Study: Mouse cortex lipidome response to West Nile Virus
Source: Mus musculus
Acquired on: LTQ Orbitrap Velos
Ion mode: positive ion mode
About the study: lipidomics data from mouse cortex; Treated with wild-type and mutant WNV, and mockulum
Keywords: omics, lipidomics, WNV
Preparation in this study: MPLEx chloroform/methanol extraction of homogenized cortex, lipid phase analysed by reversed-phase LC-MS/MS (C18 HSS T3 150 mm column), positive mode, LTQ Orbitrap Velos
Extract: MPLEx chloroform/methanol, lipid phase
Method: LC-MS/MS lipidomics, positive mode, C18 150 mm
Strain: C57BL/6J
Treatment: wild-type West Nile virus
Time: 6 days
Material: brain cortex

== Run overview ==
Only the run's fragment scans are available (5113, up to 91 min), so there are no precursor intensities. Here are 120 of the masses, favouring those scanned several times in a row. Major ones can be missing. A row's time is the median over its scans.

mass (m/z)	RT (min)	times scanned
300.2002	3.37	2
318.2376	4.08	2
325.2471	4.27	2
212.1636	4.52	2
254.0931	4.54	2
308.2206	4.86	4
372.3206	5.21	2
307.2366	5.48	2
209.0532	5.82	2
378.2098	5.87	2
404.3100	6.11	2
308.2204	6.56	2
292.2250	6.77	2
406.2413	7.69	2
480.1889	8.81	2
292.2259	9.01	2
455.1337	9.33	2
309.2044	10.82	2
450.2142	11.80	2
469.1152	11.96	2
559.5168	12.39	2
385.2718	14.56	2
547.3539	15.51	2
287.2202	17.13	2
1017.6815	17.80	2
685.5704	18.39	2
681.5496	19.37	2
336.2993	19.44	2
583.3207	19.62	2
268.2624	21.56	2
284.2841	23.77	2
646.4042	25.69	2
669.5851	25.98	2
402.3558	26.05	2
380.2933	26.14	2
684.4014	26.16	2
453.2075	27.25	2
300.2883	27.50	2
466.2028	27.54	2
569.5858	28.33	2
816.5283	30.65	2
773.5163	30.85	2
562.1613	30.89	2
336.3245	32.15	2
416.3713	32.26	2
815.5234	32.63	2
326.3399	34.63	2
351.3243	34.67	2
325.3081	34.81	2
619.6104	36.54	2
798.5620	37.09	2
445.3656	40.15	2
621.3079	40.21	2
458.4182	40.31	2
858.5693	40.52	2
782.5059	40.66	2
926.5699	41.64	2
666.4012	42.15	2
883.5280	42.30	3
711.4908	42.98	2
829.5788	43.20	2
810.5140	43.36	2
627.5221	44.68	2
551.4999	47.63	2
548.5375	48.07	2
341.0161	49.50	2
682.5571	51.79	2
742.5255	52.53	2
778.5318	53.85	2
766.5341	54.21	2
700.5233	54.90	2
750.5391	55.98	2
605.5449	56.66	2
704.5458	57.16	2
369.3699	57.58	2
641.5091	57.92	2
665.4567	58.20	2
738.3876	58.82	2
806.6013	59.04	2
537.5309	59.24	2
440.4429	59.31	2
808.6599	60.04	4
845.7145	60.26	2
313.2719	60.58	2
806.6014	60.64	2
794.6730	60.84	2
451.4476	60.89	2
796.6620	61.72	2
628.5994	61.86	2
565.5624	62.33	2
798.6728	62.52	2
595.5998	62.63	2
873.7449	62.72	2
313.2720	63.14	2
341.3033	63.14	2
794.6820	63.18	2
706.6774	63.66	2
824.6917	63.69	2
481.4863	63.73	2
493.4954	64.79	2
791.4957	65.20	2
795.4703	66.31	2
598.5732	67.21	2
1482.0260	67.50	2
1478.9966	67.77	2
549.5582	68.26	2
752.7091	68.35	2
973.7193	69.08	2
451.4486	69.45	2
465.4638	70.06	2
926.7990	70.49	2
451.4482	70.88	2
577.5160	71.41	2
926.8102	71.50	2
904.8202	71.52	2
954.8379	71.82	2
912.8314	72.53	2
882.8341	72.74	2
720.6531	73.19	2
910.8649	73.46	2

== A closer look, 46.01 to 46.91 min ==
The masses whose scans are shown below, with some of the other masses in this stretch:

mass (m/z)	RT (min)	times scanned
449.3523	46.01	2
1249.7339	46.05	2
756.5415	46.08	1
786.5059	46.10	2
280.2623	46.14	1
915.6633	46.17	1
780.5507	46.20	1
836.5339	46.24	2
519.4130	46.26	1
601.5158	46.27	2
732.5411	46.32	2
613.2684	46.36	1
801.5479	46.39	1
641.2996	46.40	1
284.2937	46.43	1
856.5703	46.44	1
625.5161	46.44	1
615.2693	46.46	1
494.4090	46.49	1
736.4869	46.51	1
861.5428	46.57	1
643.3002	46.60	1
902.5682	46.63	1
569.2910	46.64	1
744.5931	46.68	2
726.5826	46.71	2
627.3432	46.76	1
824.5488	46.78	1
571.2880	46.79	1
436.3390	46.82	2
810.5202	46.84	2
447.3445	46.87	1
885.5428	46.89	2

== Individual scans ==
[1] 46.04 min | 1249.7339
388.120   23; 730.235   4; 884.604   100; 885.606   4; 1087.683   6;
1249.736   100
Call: [M+Na]+ of C60H110N2O23; a weak lead is CCCCCCCCCCCCCC=CC(O)C(COC1OC(CO)C(OC2OC(CO)C(OC3OC(CO)C(O)C(O)C3NC(C)=O)C(OC3OC(CO)C(O)C(O)C3O)C2O)C(O)C1O)NC(=O)CCCCCCCCCCCCCCC or something close to it. Estimated probability 0.52. Likely class: Sphingolipids.
Peak assignments: 1249.736 precursor; 1087.683 C54H100N2NaO18+; 388.120 C14H23NNaO10+

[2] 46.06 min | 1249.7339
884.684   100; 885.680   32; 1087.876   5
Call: [M+Na]+ of C60H110N2O23; a weak lead is CCCCCCCCCCCCCC=CC(O)C(COC1OC(CO)C(OC2OC(CO)C(OC3OC(CO)C(O)C(O)C3NC(C)=O)C(OC3OC(CO)C(O)C(O)C3O)C2O)C(O)C1O)NC(=O)CCCCCCCCCCCCCCC or something close to it. Estimated probability 0.52. Likely class: Sphingolipids. This scan alone may not settle the call.
Peak assignments: 884.684 C50H94NO11+

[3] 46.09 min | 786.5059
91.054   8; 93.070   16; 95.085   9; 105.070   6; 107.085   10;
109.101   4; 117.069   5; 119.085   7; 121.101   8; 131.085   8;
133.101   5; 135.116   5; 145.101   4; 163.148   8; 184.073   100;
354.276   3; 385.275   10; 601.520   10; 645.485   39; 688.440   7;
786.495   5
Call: The ion is best explained as C45H73NO8P+.
Peak assignments: 645.485 C43H65O4+; 184.073 C5H15NO4P+; 163.148 C12H19+; 145.101 C11H13+; 135.116 C10H15+; 133.101 C10H13+; 131.085 C10H11+; 121.101 C9H13+; 119.085 C9H11+; 117.069 C9H9+; 109.101 C8H13+; 107.085 C8H11+; 105.070 C8H9+; 95.085 C7H11+; 93.070 C7H9+; 91.054 C7H7+

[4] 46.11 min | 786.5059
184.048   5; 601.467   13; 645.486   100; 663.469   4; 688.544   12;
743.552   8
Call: PE 40:9, C45H72NO8P, [M+H]+; phosphatidylethanolamine by its class-specific fragments. Only the total of carbons and double bonds is known.
Peak assignments: 645.486 C43H65O4+

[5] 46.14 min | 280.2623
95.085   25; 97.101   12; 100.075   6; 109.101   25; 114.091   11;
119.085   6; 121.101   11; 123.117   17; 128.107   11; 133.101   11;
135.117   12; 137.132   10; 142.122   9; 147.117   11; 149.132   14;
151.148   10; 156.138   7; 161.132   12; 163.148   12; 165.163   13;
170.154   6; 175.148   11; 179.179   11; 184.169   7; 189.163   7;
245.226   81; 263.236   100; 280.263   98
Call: C18H34NO+; most likely C18H33NO as [M+H]+. No structure assigned. Estimated probability 0.88. Likely class: Fatty Acyls.
Peak assignments: 280.263 precursor; 263.236 C18H31O+; 245.226 C18H29+; 184.169 C11H22NO+; 179.179 C13H23+; 170.154 C10H20NO+; 165.163 C12H21+; 163.148 C12H19+; 156.138 C9H18NO+; 151.148 C11H19+; 149.132 C11H17+; 147.117 C11H15+; 142.122 C8H16NO+; 137.132 C10H17+; 135.117 C10H15+; 133.101 C10H13+; 128.107 C7H14NO+; 123.117 C9H15+; 121.101 C9H13+; 119.085 C9H11+; 114.091 C6H12NO+; 109.101 C8H13+; 100.075 C5H10NO+; 97.101 C7H13+; 95.085 C7H11+

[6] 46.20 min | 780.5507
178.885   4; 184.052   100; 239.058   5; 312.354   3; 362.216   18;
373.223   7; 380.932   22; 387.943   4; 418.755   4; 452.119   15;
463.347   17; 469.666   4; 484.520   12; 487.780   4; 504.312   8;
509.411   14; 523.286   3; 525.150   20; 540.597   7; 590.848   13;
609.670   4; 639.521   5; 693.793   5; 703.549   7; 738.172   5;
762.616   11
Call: Tentatively the lipid PC 36:5 (C44H79NO8P, [M]+).

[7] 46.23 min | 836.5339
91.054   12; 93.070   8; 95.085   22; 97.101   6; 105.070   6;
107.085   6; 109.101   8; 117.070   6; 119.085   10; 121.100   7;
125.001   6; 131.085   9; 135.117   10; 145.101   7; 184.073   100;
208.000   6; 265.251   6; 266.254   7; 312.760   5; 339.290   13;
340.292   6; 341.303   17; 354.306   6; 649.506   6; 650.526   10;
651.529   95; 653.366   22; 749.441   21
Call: By mass alone: 145.101 C11H13+, 135.117 C10H15+, 131.085 C10H11+, 119.085 C9H11+, 117.070 C9H9+, 109.101 C8H13+, 107.085 C8H11+, 105.070 C8H9+, 97.101 C7H13+, 95.085 C7H11+, 93.070 C7H9+, 91.054 C7H7+.

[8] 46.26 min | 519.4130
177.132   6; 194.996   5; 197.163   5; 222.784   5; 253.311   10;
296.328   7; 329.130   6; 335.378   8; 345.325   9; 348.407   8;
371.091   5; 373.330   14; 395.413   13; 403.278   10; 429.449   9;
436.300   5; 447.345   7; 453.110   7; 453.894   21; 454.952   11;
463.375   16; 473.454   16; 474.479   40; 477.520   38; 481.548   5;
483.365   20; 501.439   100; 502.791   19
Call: Tentative composition C31H55N2O4+. This scan alone may not settle the call.

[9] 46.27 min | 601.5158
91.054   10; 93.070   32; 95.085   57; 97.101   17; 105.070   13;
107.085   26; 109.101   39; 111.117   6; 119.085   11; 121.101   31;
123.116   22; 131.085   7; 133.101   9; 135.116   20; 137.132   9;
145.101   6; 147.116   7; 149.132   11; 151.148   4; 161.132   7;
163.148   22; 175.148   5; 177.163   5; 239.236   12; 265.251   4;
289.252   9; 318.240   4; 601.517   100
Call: C39H69O4+; most likely C39H70O5 as [M+H-H2O]+. No structure assigned. Estimated probability 0.96. Likely class: Glycerolipids.
Peak assignments: 601.517 precursor; 289.252 C20H33O+; 265.251 C18H33O+; 239.236 C16H31O+; 177.163 C13H21+; 175.148 C13H19+; 163.148 C12H19+; 161.132 C12H17+; 151.148 C11H19+; 149.132 C11H17+; 147.116 C11H15+; 145.101 C11H13+; 137.132 C10H17+; 135.116 C10H15+; 133.101 C10H13+; 131.085 C10H11+; 123.116 C9H15+; 121.101 C9H13+; 119.085 C9H11+; 111.117 C8H15+; 109.101 C8H13+; 107.085 C8H11+; 105.070 C8H9+; 97.101 C7H13+; 95.085 C7H11+; 93.070 C7H9+; 91.054 C7H7+

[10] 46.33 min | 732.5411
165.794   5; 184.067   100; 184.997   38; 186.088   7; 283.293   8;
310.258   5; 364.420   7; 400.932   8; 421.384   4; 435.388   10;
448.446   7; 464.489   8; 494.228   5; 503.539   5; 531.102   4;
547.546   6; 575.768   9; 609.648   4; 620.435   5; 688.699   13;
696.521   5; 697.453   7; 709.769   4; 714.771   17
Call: Tentative composition C40H77NO8P+. What was isolated is the M+2 isotope of that ion.

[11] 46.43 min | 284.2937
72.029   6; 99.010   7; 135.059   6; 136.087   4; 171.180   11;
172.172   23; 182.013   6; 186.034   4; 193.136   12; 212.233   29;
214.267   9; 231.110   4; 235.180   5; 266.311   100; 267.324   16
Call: Tentative composition C18H38NO+.

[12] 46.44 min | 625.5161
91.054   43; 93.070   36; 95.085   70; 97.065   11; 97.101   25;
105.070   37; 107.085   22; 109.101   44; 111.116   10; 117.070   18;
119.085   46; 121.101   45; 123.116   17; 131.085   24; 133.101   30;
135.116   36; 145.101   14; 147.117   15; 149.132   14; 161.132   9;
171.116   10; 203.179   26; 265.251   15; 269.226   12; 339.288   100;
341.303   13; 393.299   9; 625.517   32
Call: C41H69O4+; most likely C41H70O5 as [M+H-H2O]+. No structure assigned. Estimated probability 0.98. Likely class: Glycerolipids.
Peak assignments: 625.517 precursor; 393.299 C24H41O4+; 341.303 C21H41O3+; 339.288 C21H39O3+; 269.226 C20H29+; 265.251 C18H33O+; 203.179 C15H23+; 171.116 C13H15+; 161.132 C12H17+; 149.132 C11H17+; 147.117 C11H15+; 145.101 C11H13+; 135.116 C10H15+; 133.101 C10H13+; 131.085 C10H11+; 123.116 C9H15+; 121.101 C9H13+; 119.085 C9H11+; 117.070 C9H9+; 111.116 C8H15+; 109.101 C8H13+; 107.085 C8H11+; 105.070 C8H9+; 97.101 C7H13+; 97.065 C6H9O+; 95.085 C7H11+; 93.070 C7H9+; 91.054 C7H7+

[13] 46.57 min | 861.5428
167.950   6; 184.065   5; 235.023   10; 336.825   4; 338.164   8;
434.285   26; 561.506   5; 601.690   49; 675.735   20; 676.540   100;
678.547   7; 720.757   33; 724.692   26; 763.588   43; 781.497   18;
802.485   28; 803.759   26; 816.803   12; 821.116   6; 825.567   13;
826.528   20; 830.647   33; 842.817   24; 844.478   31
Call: Tentative composition C48H79NO10P+. What was isolated is the M+1 isotope of that ion.

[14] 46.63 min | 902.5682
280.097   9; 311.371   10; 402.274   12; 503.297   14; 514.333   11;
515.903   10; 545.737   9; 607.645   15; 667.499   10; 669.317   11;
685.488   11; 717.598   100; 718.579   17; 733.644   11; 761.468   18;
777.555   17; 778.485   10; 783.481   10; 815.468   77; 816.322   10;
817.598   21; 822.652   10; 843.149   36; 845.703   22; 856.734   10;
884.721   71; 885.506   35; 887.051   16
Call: Tentative composition C47H85NO13P+. This ion alone may not settle the call.

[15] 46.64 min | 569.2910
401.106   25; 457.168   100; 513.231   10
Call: Neutral losses: C4H8 to 513.231. Tentative formulas, best first: C29H45O11+ 0.24.

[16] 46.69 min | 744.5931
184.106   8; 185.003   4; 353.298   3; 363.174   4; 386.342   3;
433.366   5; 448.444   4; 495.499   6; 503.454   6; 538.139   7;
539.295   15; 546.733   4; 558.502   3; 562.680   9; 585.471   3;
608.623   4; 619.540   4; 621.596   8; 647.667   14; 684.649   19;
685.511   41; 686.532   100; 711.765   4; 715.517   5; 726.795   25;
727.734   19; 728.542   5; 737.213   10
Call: Tentative composition C42H82NO9+. This scan alone may not settle the call.

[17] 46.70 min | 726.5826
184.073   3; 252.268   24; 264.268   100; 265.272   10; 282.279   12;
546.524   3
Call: Level 3: HexCer 18:1;O2/18:1 | C42H79NO8 | [M+H]+.
Peak assignments: 282.279 C18H36NO+; 264.268 C18H34N+; 252.268 C17H34N+

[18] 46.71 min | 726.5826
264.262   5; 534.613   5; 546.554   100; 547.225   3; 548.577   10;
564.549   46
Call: Ion formula C42H80NO8+; adduct and structure open. This scan alone may not settle the call.

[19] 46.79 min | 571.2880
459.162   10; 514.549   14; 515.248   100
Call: Tentative composition C27H50NaO7P2+. This scan alone may not settle the call.

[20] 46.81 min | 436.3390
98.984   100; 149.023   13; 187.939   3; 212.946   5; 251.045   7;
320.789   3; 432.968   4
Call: Tentative composition C26H46NO4+. Some main peaks are unassigned, so the spectrum may be mixed.

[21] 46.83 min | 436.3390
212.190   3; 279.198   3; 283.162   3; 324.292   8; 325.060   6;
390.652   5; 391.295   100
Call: Tentative composition C26H46NO4+. This scan alone may not settle the call. Some main peaks are unassigned, so the spectrum may be mixed.

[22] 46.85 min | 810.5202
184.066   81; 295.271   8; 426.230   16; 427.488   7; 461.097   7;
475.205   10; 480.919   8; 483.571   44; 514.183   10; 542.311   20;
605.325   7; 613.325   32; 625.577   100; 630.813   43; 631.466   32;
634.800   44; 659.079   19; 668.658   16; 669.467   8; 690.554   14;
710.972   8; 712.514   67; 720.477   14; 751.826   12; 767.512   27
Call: Ion formula C44H77NO10P+; adduct and structure open. This scan alone may not settle the call.

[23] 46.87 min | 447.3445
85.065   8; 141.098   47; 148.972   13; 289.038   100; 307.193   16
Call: Tentative composition C28H47O4+. Some main peaks are unassigned, so the spectrum may be mixed.

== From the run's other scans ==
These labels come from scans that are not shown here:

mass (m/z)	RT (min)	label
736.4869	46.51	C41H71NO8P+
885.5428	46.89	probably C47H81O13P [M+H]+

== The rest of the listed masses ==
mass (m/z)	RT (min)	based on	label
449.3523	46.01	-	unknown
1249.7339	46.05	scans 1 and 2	tentatively CCCCCCCCCCCCCC=CC(O)C(COC1OC(CO)C(OC2OC(CO)C(OC3OC(CO)C(O)C(O)C3NC(C)=O)C(OC3OC(CO)C(O)C(O)C3O)C2O)C(O)C1O)NC(=O)CCCCCCCCCCCCCCC or an isomer, C60H110N2O23 [M+Na]+
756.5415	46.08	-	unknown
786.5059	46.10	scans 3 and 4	PE 40:9, C45H72NO8P [M+H]+
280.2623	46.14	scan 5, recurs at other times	probably C18H33NO [M+H]+ (perhaps background, or a peak's tail)
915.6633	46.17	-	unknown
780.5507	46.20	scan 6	tentatively PC 36:5, C44H79NO8P [M]+
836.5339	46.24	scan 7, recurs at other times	unknown (perhaps background, or a peak's tail)
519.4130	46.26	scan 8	tentatively C31H55N2O4+
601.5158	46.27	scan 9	probably C39H70O5 [M+H-H2O]+
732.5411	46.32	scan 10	perhaps an isotope peak of C40H77NO8P+
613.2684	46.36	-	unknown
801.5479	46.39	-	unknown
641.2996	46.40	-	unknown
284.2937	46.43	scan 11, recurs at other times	tentatively C18H38NO+ (perhaps background, or a peak's tail)
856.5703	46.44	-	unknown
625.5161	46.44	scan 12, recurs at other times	probably C41H70O5 [M+H-H2O]+ (perhaps background, or a peak's tail)
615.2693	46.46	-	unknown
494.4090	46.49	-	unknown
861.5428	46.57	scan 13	perhaps an isotope peak of C48H79NO10P+
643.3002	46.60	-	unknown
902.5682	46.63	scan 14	tentatively C47H85NO13P+
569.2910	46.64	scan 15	unknown
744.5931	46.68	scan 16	tentatively C42H82NO9+
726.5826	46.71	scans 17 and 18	HexCer 18:1;O2/18:1, C42H79NO8 [M+H]+
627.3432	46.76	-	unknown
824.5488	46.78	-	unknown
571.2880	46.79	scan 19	tentatively C27H50NaO7P2+
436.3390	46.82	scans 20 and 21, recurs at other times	tentatively C26H46NO4+ (the spectrum may be mixed) (perhaps background, or a peak's tail)
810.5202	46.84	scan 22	probably C44H77NO10P+
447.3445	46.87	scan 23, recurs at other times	tentatively C28H47O4+ (the spectrum may be mixed) (perhaps background, or a peak's tail)